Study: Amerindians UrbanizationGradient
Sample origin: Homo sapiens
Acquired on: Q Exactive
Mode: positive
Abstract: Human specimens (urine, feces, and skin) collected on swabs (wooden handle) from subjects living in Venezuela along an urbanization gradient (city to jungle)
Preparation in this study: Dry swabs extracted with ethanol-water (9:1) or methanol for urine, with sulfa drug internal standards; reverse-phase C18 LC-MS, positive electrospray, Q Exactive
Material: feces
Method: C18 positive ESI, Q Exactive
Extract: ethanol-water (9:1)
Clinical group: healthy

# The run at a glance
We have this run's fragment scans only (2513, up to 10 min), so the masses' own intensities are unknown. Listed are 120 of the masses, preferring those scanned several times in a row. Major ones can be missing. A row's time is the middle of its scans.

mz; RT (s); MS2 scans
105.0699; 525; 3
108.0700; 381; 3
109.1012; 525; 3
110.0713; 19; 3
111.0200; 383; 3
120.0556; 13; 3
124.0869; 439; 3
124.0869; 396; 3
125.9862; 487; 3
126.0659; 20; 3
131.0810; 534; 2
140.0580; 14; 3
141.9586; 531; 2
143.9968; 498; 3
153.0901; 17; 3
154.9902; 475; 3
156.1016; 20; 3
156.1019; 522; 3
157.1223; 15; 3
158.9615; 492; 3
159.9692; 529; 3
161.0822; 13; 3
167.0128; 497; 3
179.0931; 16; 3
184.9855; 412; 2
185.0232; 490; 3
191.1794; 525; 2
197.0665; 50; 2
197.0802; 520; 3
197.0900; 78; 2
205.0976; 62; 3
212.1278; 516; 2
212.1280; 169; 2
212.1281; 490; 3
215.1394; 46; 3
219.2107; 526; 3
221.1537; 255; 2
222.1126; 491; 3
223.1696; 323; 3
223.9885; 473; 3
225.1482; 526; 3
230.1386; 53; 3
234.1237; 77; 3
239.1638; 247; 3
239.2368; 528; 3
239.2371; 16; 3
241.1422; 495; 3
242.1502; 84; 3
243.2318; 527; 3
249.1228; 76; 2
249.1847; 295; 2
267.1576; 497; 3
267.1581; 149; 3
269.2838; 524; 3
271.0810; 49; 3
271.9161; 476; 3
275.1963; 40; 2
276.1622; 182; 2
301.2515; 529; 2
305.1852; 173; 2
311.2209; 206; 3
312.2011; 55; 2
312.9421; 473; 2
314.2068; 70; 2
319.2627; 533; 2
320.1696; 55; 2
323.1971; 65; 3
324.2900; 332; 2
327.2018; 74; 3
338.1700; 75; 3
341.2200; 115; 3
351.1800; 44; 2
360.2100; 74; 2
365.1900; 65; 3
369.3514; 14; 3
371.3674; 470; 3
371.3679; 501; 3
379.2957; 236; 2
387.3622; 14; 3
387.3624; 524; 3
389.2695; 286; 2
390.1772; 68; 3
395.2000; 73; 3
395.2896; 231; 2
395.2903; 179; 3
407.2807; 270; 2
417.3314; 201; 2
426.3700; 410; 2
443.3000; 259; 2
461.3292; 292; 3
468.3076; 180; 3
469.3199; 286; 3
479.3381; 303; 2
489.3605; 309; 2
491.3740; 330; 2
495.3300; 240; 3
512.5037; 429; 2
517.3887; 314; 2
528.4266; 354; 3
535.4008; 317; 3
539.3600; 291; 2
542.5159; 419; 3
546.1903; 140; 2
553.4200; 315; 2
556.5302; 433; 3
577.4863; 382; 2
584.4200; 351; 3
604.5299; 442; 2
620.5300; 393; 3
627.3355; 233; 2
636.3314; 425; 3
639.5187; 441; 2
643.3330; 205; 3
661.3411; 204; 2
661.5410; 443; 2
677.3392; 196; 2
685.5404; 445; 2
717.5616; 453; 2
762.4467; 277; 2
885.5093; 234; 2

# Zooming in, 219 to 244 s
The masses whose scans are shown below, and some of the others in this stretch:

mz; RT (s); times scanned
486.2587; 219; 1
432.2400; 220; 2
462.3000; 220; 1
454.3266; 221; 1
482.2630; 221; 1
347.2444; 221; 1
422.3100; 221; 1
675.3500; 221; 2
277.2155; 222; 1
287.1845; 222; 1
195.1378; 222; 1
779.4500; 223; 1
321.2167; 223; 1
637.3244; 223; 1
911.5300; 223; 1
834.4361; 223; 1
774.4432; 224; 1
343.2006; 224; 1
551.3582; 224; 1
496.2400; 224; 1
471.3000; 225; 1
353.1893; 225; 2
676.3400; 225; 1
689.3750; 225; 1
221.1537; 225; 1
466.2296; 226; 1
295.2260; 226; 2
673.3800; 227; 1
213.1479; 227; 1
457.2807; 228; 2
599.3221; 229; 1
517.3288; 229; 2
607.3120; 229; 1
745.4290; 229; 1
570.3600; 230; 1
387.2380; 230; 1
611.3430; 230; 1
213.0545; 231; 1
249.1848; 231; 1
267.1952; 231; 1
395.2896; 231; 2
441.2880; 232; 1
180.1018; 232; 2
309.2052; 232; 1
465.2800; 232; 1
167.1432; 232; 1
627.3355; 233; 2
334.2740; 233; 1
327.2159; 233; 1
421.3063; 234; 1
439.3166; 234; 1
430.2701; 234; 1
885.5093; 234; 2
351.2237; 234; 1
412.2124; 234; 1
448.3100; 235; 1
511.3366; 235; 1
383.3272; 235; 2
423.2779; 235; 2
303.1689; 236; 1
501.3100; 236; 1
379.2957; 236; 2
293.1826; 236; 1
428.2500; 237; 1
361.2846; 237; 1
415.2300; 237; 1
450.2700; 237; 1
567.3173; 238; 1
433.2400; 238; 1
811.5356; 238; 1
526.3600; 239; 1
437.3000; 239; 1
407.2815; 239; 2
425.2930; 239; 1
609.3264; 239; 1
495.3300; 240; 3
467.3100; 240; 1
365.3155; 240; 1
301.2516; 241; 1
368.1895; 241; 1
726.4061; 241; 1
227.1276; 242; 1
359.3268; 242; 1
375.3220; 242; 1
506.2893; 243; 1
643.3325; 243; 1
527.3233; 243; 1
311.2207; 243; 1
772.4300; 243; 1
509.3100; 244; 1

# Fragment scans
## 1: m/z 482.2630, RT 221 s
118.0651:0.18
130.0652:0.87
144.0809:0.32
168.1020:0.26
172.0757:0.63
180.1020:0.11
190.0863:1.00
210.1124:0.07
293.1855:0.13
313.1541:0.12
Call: Fragments with one fitting formula: 144.0809 C10H10N+, 130.0652 C9H8N+, 118.0651 C8H8N+. Often a marker: 130.0652 (indole methylene); isomers are possible.

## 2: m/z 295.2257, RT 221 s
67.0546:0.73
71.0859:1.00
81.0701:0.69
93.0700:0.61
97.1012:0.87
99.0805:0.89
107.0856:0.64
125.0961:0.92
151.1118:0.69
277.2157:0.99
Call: Ion formula C18H31O3+; adduct and structure open.
Peaks: 277.2157: C18H29O2+ (loss of H2O) | 151.1118: C10H15O+ | 125.0961: C8H13O+ | 107.0856: C8H11+ | 99.0805: C6H11O+ | 97.1012: C7H13+ | 93.0700: C7H9+ | 81.0701: C6H9+ | 71.0859: C5H11+ | 67.0546: C5H7+

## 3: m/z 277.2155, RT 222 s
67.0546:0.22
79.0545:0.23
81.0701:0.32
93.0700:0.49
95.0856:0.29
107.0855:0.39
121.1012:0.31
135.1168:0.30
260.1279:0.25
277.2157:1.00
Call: Ion formula C18H29O2+; adduct and structure open.
Peaks: 277.2157: C18H29O2+ precursor | 135.1168: C10H15+ | 107.0855: C8H11+ | 95.0856: C7H11+ | 93.0700: C7H9+ | 81.0701: C6H9+ | 79.0545: C6H7+ | 67.0546: C5H7+

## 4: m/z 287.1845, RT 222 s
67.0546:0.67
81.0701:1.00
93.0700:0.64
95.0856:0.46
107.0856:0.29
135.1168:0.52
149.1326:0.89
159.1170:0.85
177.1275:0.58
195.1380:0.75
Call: Ion formula C15H27O5+; adduct and structure open.
Peaks: 195.1380: C12H19O2+ (loss of C3H8O3) | 177.1275: C12H17O+ | 159.1170: C12H15+ | 149.1326: C11H17+ | 135.1168: C10H15+ | 107.0856: C8H11+ | 95.0856: C7H11+ | 93.0700: C7H9+ | 81.0701: C6H9+ | 67.0546: C5H7+

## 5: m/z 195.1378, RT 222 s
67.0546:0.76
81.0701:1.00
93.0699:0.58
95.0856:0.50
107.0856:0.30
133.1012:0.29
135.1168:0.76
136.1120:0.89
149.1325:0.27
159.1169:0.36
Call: Ion formula C12H19O2+; adduct and structure open.
Peaks: 159.1169: C12H15+ (loss of 2 H2O) | 149.1325: C11H17+ (loss of CH2O2) | 135.1168: C10H15+ (loss of C2H4O2) | 107.0856: C8H11+ (loss of C4H8O2) | 95.0856: C7H11+ | 93.0699: C7H9+ | 81.0701: C6H9+ | 67.0546: C5H7+

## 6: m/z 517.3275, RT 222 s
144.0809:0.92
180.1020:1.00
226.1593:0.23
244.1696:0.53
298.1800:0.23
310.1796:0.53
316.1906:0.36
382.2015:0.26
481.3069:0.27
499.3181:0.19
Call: Neutral losses: H2O to 499.3181, 2 H2O to 481.3069. Ranked ion formulas (unconfirmed): C29H45N2O6+ 0.70. The first would be C29H44N2O6 as [M+H]+. Under C29H45N2O6+: fragments: 499.3181 C29H43N2O5+, 481.3069 C29H41N2O4+, 316.1906 C19H26NO3+, 310.1796 C20H24NO2+, 298.1800 C19H24NO2+, 244.1696 C16H22NO+, 226.1593 C16H20N+, 180.1020 C10H14NO2+, 144.0809 C10H10N+.

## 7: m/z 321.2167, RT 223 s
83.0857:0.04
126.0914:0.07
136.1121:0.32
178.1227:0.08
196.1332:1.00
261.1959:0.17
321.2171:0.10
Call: Tentative composition C18H29N2O3+.
Peaks: 321.2171: C18H29N2O3+ precursor | 261.1959: C16H25N2O+ (loss of C2H4O2) | 196.1332: C11H18NO2+ | 178.1227: C11H16NO+ | 136.1121: C9H14N+ | 126.0914: C7H12NO+ | 83.0857: C6H11+

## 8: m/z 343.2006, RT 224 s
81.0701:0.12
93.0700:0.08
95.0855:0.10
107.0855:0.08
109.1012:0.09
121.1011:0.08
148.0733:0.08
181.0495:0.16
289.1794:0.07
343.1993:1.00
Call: Fragments with one fitting formula: 109.1012 C8H13+, 107.0855 C8H11+, 95.0855 C7H11+, 93.0700 C7H9+, 81.0701 C6H9+.

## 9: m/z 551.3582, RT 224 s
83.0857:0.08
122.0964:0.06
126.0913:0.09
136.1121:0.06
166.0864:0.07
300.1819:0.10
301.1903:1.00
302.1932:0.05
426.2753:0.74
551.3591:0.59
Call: Tentative composition C32H47N4O4+.
Peaks: 551.3591: C32H47N4O4+ precursor | 426.2753: C25H36N3O3+ | 301.1903: C18H25N2O2+ | 300.1819: C18H24N2O2+• | 166.0864: C9H12NO2+ | 136.1121: C9H14N+ | 126.0913: C7H12NO+ | 122.0964: C8H12N+ | 83.0857: C6H11+

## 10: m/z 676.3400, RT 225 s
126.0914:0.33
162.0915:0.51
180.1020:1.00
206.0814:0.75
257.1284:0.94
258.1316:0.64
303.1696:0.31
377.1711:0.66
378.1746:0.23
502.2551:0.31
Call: Unknown.

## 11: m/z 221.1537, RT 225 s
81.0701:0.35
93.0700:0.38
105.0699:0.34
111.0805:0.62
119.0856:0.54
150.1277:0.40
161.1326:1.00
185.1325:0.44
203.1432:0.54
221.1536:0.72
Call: Ion formula C14H21O2+; adduct and structure open.
Peaks: 221.1536: C14H21O2+ precursor | 203.1432: C14H19O+ (loss of H2O) | 185.1325: C14H17+ (loss of 2 H2O) | 161.1326: C12H17+ (loss of C2H4O2) | 119.0856: C9H11+ | 111.0805: C7H11O+ | 105.0699: C8H9+ | 93.0700: C7H9+ | 81.0701: C6H9+

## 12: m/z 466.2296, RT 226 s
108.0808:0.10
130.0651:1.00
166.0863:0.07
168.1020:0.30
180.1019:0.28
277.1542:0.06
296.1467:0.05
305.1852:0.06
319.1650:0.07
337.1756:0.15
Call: Fragments with one fitting formula: 130.0651 C9H8N+, 108.0808 C7H10N+. Often a marker: 130.0651 (indole methylene); isomers are possible.

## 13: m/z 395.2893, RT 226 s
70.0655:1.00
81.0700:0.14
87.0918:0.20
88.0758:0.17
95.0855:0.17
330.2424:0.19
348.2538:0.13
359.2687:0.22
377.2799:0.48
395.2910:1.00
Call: Ion formula C22H39N2O4+; adduct and structure open.
Peaks: 395.2910: C22H39N2O4+ precursor | 377.2799: C22H37N2O3+ (loss of H2O) | 359.2687: C22H35N2O2+ (loss of 2 H2O) | 348.2538: C21H34NO3+ (loss of CH5NO) | 330.2424: C21H32NO2+ | 95.0855: C7H11+ | 88.0758: C4H10NO+ | 87.0918: C4H11N2+ | 81.0700: C6H9+ | 70.0655: C4H8N+

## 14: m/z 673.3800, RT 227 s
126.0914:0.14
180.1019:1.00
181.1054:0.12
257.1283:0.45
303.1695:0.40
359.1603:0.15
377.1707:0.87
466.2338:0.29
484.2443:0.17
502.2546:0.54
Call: Tentative composition C35H53N4O9+.
Peaks: 502.2546: C26H36N3O7+ | 484.2443: C26H34N3O6+ | 466.2338: C26H32N3O5+ | 377.1707: C19H25N2O6+ | 359.1603: C19H23N2O5+ | 303.1695: C17H23N2O3+ | 257.1283: C15H17N2O2+ | 180.1019: C10H14NO2+ | 126.0914: C7H12NO+

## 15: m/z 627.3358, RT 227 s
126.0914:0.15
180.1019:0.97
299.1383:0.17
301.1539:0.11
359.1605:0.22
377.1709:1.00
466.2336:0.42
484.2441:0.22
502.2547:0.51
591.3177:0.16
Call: C33H47N4O8+; most likely C33H46N4O8 as [M+H]+. No structure assigned.
Peaks: 591.3177: C33H43N4O6+ (loss of 2 H2O) | 502.2547: C26H36N3O7+ | 484.2441: C26H34N3O6+ | 466.2336: C26H32N3O5+ | 377.1709: C19H25N2O6+ | 359.1605: C19H23N2O5+ | 301.1539: C17H21N2O3+ | 299.1383: C17H19N2O3+ | 180.1019: C10H14NO2+ | 126.0914: C7H12NO+

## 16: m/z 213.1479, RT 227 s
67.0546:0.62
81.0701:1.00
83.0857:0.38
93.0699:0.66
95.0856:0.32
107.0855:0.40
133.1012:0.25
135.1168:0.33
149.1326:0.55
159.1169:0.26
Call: Ion formula C12H21O3+; adduct and structure open.
Peaks: 159.1169: C12H15+ (loss of 3 H2O) | 149.1326: C11H17+ (loss of CH2O2 + H2O) | 135.1168: C10H15+ (loss of C2H6O3) | 107.0855: C8H11+ | 95.0856: C7H11+ | 93.0699: C7H9+ | 83.0857: C6H11+ | 81.0701: C6H9+ | 67.0546: C5H7+

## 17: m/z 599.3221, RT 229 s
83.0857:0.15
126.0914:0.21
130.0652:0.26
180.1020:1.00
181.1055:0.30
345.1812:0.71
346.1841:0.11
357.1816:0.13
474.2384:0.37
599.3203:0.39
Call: Fragments with one fitting formula: 130.0652 C9H8N+, 83.0857 C6H11+. Often a marker: 130.0652 (indole methylene); isomers are possible.

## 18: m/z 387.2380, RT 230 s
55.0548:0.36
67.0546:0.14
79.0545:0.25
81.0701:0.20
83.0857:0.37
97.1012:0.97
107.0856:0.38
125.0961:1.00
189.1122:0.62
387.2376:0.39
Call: Ion formula C20H35O7+; adduct and structure open.
Peaks: 387.2376: C20H35O7+ precursor | 189.1122: C9H17O4+ | 125.0961: C8H13O+ | 107.0856: C8H11+ | 97.1012: C7H13+ | 83.0857: C6H11+ | 81.0701: C6H9+ | 79.0545: C6H7+ | 67.0546: C5H7+ | 55.0548: C4H7+

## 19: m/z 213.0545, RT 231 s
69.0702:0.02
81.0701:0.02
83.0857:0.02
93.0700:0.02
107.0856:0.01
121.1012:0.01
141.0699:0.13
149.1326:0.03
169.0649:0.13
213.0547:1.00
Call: [M+H]+ of C13H8O3; a weak lead is urolithin B, O=c1oc2cc(O)ccc2c2ccccc12 or something close to it.
Candidates for C13H8O3 [M+H]+, with the chance of each: urolithin B, O=c1oc2cc(O)ccc2c2ccccc12 0.26 | not listed 0.74
Peaks: 213.0547: C13H9O3+ precursor | 169.0649: C12H9O+ (loss of CO2) | 141.0699: C11H9+ (loss of C2O3)

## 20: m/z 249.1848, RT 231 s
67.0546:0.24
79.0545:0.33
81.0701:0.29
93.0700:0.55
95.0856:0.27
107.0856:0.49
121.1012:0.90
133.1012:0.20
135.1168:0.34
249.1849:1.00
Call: Ion formula C16H25O2+; adduct and structure open.
Peaks: 249.1849: C16H25O2+ precursor | 135.1168: C10H15+ | 107.0856: C8H11+ | 95.0856: C7H11+ | 93.0700: C7H9+ | 81.0701: C6H9+ | 79.0545: C6H7+ | 67.0546: C5H7+

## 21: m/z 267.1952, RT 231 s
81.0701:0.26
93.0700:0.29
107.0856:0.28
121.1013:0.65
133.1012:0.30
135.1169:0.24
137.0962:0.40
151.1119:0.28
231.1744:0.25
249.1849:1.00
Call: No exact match. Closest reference: FA 18:2;O3 ([M+H-2H2O]+ 293.2111), shifted by -26.0157 (-C2H2). That gives C16H27O3+. Treat the relationship as a lead only.
Peaks: 249.1849: C16H25O2+ (loss of H2O) | 231.1744: C16H23O+ (loss of 2 H2O) | 151.1119: C10H15O+ | 137.0962: C9H13O+ | 135.1169: C10H15+ | 107.0856: C8H11+ | 93.0700: C7H9+ | 81.0701: C6H9+

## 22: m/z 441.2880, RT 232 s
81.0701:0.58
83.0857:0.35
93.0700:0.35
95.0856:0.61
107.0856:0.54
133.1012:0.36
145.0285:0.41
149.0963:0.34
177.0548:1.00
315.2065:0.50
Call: Fragments with one fitting formula: 107.0856 C8H11+, 95.0856 C7H11+, 93.0700 C7H9+, 83.0857 C6H11+, 81.0701 C6H9+.

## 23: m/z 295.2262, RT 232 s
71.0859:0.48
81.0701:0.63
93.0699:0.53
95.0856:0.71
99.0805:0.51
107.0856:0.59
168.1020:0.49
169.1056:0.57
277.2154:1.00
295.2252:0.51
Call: Ion formula C18H31O3+; adduct and structure open.
Peaks: 295.2252: C18H31O3+ precursor | 277.2154: C18H29O2+ (loss of H2O) | 107.0856: C8H11+ | 99.0805: C6H11O+ | 95.0856: C7H11+ | 93.0699: C7H9+ | 81.0701: C6H9+ | 71.0859: C5H11+

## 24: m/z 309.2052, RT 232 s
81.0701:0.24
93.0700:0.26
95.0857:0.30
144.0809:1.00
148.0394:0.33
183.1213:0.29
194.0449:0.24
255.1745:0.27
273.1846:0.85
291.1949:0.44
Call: Ion formula C18H29O4+; adduct and structure open. A better scan would help confirm this.
Peaks: 291.1949: C18H27O3+ (loss of H2O) | 273.1846: C18H25O2+ (loss of 2 H2O) | 255.1745: C18H23O+ (loss of 3 H2O) | 95.0857: C7H11+ | 93.0700: C7H9+ | 81.0701: C6H9+

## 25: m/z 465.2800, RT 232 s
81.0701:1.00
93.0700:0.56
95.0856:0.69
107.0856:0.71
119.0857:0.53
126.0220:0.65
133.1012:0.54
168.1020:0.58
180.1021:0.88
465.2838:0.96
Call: Fragments with one fitting formula: 119.0857 C9H11+, 107.0856 C8H11+, 95.0856 C7H11+, 93.0700 C7H9+, 81.0701 C6H9+. Ranked ion formulas (unconfirmed): C21H41N2O9+ 0.13.

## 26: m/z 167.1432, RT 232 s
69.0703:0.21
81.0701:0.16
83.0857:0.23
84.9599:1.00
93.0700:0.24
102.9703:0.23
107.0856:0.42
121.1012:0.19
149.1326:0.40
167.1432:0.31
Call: Ion formula C11H19O+; adduct and structure open.
Peaks: 167.1432: C11H19O+ precursor | 149.1326: C11H17+ (loss of H2O) | 107.0856: C8H11+ (loss of C3H8O) | 93.0700: C7H9+ (loss of C4H10O) | 83.0857: C6H11+ (loss of C5H8O) | 81.0701: C6H9+ (loss of C5H10O) | 69.0703: C5H9+ (loss of C6H10O)

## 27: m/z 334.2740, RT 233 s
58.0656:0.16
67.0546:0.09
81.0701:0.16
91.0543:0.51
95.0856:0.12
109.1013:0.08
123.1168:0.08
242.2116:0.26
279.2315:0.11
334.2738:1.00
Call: C21H36NO2+; most likely C21H36NO2 as [M]+. No structure assigned.
Candidates for C21H36NO2 [M]+, with the chance of each: C[N+](C)(CCCCCCCCCCCC(=O)O)Cc1ccccc1 (in silico) 0.22 | not listed 0.78
Peaks: 334.2738: C21H36NO2+ precursor | 279.2315: C18H31O2+ (loss of C3H5N) | 242.2116: C14H28NO2+ (loss of C7H8) | 123.1168: C9H15+ | 109.1013: C8H13+ | 95.0856: C7H11+ | 91.0543: C7H7+ | 81.0701: C6H9+ | 67.0546: C5H7+ | 58.0656: C3H8N+

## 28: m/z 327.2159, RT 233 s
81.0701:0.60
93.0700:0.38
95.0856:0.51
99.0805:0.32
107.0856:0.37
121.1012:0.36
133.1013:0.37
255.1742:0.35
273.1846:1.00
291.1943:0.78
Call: Ion formula C18H31O5+; adduct and structure open.
Peaks: 291.1943: C18H27O3+ (loss of 2 H2O) | 273.1846: C18H25O2+ (loss of 3 H2O) | 255.1742: C18H23O+ | 107.0856: C8H11+ | 99.0805: C6H11O+ | 95.0856: C7H11+ | 93.0700: C7H9+ | 81.0701: C6H9+

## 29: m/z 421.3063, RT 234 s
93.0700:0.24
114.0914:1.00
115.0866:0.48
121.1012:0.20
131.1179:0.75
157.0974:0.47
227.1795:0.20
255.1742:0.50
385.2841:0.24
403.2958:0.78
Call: Precursor ion composition C24H41N2O4+; no structure assigned.
Peaks: 403.2958: C24H39N2O3+ (loss of H2O) | 385.2841: C24H37N2O2+ (loss of 2 H2O) | 227.1795: C17H23+ | 157.0974: C7H13N2O2+ | 131.1179: C6H15N2O+ | 115.0866: C5H11N2O+ | 114.0914: C6H12NO+ | 93.0700: C7H9+

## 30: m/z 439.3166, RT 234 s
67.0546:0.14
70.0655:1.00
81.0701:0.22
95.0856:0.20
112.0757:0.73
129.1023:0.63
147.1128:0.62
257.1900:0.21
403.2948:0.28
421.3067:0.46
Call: Tentative composition C24H43N2O5+.
Peaks: 421.3067: C24H41N2O4+ (loss of H2O) | 403.2948: C24H39N2O3+ (loss of 2 H2O) | 147.1128: C6H15N2O2+ | 129.1023: C6H13N2O+ | 112.0757: C6H10NO+ | 95.0856: C7H11+ | 81.0701: C6H9+ | 70.0655: C4H8N+ | 67.0546: C5H7+

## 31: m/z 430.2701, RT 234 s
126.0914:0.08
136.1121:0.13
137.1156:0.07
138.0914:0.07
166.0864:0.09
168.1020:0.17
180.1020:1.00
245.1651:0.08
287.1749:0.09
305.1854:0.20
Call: Ion formula C24H36N3O4+; adduct and structure open.
Peaks: 305.1854: C17H25N2O3+ | 287.1749: C17H23N2O2+ | 245.1651: C15H21N2O+ | 180.1020: C10H14NO2+ | 168.1020: C9H14NO2+ | 166.0864: C9H12NO2+ | 138.0914: C8H12NO+ | 136.1121: C9H14N+ | 126.0914: C7H12NO+

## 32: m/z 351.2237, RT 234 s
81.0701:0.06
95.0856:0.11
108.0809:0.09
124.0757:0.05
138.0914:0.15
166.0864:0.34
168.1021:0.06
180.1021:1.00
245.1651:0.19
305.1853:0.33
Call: Fragments with one fitting formula: 108.0809 C7H10N+, 95.0856 C7H11+, 81.0701 C6H9+.

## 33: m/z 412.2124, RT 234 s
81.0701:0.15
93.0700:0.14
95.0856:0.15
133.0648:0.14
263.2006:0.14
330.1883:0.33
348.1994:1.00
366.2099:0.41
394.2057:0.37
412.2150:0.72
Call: Tentative composition C24H30NO5+.

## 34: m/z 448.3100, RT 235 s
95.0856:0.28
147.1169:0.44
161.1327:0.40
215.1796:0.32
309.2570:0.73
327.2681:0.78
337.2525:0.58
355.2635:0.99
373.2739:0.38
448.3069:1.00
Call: Fragments with one fitting formula: 161.1327 C12H17+, 147.1169 C11H15+, 95.0856 C7H11+.

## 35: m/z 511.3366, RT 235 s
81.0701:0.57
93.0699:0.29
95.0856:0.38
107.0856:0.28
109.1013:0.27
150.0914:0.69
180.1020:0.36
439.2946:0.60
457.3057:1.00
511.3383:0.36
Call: Tentative composition C27H47N2O7+.
Peaks: 511.3383: C27H47N2O7+ precursor | 457.3057: C27H41N2O4+ (loss of 3 H2O) | 439.2946: C27H39N2O3+ | 180.1020: C10H14NO2+ | 150.0914: C9H12NO+ | 109.1013: C8H13+ | 107.0856: C8H11+ | 95.0856: C7H11+ | 93.0699: C7H9+ | 81.0701: C6H9+

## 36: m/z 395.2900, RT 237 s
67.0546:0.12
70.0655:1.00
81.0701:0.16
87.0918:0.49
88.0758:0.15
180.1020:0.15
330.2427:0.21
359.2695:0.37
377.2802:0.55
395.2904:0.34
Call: C22H39N2O4+; most likely C22H38N2O4 as [M+H]+. No structure assigned.
Peaks: 395.2904: C22H39N2O4+ precursor | 377.2802: C22H37N2O3+ (loss of H2O) | 359.2695: C22H35N2O2+ (loss of 2 H2O) | 330.2427: C21H32NO2+ | 180.1020: C10H14NO2+ | 88.0758: C4H10NO+ | 87.0918: C4H11N2+ | 81.0701: C6H9+ | 70.0655: C4H8N+ | 67.0546: C5H7+

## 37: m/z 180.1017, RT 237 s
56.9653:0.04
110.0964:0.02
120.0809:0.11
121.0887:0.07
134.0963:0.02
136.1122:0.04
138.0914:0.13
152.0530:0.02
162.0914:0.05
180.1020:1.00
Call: Ion formula C10H14NO2+; adduct and structure open.
Peaks: 180.1020: C10H14NO2+ precursor | 162.0914: C10H12NO+ (loss of H2O) | 138.0914: C8H12NO+ (loss of C2H2O) | 136.1122: C9H14N+ (loss of CO2) | 134.0963: C9H12N+ (loss of CH2O2) | 120.0809: C8H10N+ (loss of C2H4O2) | 110.0964: C7H12N+ (loss of C3H2O2)

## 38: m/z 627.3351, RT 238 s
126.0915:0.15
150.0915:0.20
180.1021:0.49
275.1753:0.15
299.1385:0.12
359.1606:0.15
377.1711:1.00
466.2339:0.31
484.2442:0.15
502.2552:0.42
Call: C33H47N4O8+; most likely C33H46N4O8 as [M+H]+. No structure assigned.
Peaks: 502.2552: C26H36N3O7+ | 484.2442: C26H34N3O6+ | 466.2339: C26H32N3O5+ | 377.1711: C19H25N2O6+ | 359.1606: C19H23N2O5+ | 299.1385: C17H19N2O3+ | 275.1753: C16H23N2O2+ | 180.1021: C10H14NO2+ | 150.0915: C9H12NO+ | 126.0915: C7H12NO+

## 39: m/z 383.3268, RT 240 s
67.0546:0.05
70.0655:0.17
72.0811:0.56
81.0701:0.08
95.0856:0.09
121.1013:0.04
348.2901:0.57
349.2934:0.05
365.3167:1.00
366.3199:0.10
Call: C22H43N2O3+; most likely C22H42N2O3 as [M+H]+. No structure assigned.
Peaks: 365.3167: C22H41N2O2+ (loss of H2O) | 348.2901: C22H38NO2+ (loss of H2O + NH3) | 95.0856: C7H11+ | 81.0701: C6H9+ | 72.0811: C4H10N+ | 70.0655: C4H8N+ | 67.0546: C5H7+

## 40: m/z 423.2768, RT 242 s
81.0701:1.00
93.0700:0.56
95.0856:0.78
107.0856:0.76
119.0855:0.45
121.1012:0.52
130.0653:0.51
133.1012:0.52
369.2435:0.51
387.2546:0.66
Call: Tentative composition C24H39O6+. Another ion of the same compound would help confirm this.
Peaks: 387.2546: C24H35O4+ (loss of 2 H2O) | 369.2435: C24H33O3+ (loss of 3 H2O) | 119.0855: C9H11+ | 107.0856: C8H11+ | 95.0856: C7H11+ | 93.0700: C7H9+ | 81.0701: C6H9+

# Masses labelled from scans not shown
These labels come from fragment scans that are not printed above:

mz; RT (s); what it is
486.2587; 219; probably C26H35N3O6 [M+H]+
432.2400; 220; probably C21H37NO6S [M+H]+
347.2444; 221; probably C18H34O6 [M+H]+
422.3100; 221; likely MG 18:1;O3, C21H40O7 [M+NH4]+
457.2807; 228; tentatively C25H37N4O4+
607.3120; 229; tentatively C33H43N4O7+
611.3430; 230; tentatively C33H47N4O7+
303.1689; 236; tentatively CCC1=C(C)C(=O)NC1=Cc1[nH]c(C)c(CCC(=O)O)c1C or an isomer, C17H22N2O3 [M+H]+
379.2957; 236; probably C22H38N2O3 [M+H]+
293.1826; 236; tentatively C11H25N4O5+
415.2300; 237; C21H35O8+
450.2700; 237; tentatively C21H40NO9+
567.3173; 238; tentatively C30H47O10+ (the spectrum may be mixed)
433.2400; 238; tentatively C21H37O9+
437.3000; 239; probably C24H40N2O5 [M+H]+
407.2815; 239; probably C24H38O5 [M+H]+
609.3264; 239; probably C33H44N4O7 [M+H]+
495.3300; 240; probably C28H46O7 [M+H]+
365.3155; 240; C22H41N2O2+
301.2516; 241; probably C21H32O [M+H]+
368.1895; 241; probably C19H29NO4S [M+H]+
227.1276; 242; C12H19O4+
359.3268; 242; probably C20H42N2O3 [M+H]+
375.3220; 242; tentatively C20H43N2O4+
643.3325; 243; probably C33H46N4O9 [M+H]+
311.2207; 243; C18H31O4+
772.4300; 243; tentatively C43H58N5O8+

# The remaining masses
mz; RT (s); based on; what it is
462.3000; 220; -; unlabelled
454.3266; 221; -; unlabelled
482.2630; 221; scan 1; unlabelled
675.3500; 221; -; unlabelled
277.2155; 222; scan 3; C18H29O2+
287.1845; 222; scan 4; C15H27O5+
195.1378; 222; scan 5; C12H19O2+
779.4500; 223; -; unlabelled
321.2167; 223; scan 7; tentatively C18H29N2O3+
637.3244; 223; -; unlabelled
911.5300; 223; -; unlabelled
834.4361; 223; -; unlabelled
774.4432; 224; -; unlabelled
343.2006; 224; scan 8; unlabelled
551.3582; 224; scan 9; tentatively C32H47N4O4+
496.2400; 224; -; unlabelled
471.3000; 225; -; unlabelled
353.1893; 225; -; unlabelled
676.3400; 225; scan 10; unlabelled
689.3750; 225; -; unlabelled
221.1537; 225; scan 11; C14H21O2+
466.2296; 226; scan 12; unlabelled
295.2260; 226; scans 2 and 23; C18H31O3+
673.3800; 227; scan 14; tentatively C35H53N4O9+
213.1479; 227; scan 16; C12H21O3+
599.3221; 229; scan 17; unlabelled
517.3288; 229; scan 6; unlabelled
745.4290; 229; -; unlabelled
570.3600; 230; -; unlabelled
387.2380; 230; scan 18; C20H35O7+
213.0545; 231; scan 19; tentatively urolithin B or an isomer, C13H8O3 [M+H]+
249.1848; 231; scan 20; C16H25O2+
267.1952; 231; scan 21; C16H27O3+
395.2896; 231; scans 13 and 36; probably C22H38N2O4 [M+H]+
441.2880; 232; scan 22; unlabelled
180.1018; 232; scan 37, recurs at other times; C10H14NO2+ (perhaps background, or a peak's tail)
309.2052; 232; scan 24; probably C18H29O4+
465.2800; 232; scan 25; unlabelled
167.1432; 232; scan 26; C11H19O+
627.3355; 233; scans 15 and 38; probably C33H46N4O8 [M+H]+
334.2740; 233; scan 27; probably C21H36NO2 [M]+
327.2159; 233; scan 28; C18H31O5+
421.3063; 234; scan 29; C24H41N2O4+
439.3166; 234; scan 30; tentatively C24H43N2O5+
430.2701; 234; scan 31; C24H36N3O4+
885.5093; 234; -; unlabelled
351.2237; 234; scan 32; unlabelled
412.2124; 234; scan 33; tentatively C24H30NO5+
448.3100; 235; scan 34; unlabelled
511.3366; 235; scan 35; tentatively C27H47N2O7+
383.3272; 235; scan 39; probably C22H42N2O3 [M+H]+
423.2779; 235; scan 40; tentatively C24H39O6+
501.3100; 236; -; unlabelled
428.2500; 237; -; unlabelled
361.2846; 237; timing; probably [M+H-H2O]+ of the molecule that gives 379.2957 (C22H38N2O3)
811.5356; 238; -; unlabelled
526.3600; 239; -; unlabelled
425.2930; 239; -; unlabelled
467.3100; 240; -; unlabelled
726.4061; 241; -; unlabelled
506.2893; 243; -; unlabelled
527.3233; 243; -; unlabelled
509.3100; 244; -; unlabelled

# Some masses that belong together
- At 236 s, 2 masses probably come from one molecule, C22H38N2O3: 379.2957 [M+H]+ and 361.2846 [M+H-H2O]+.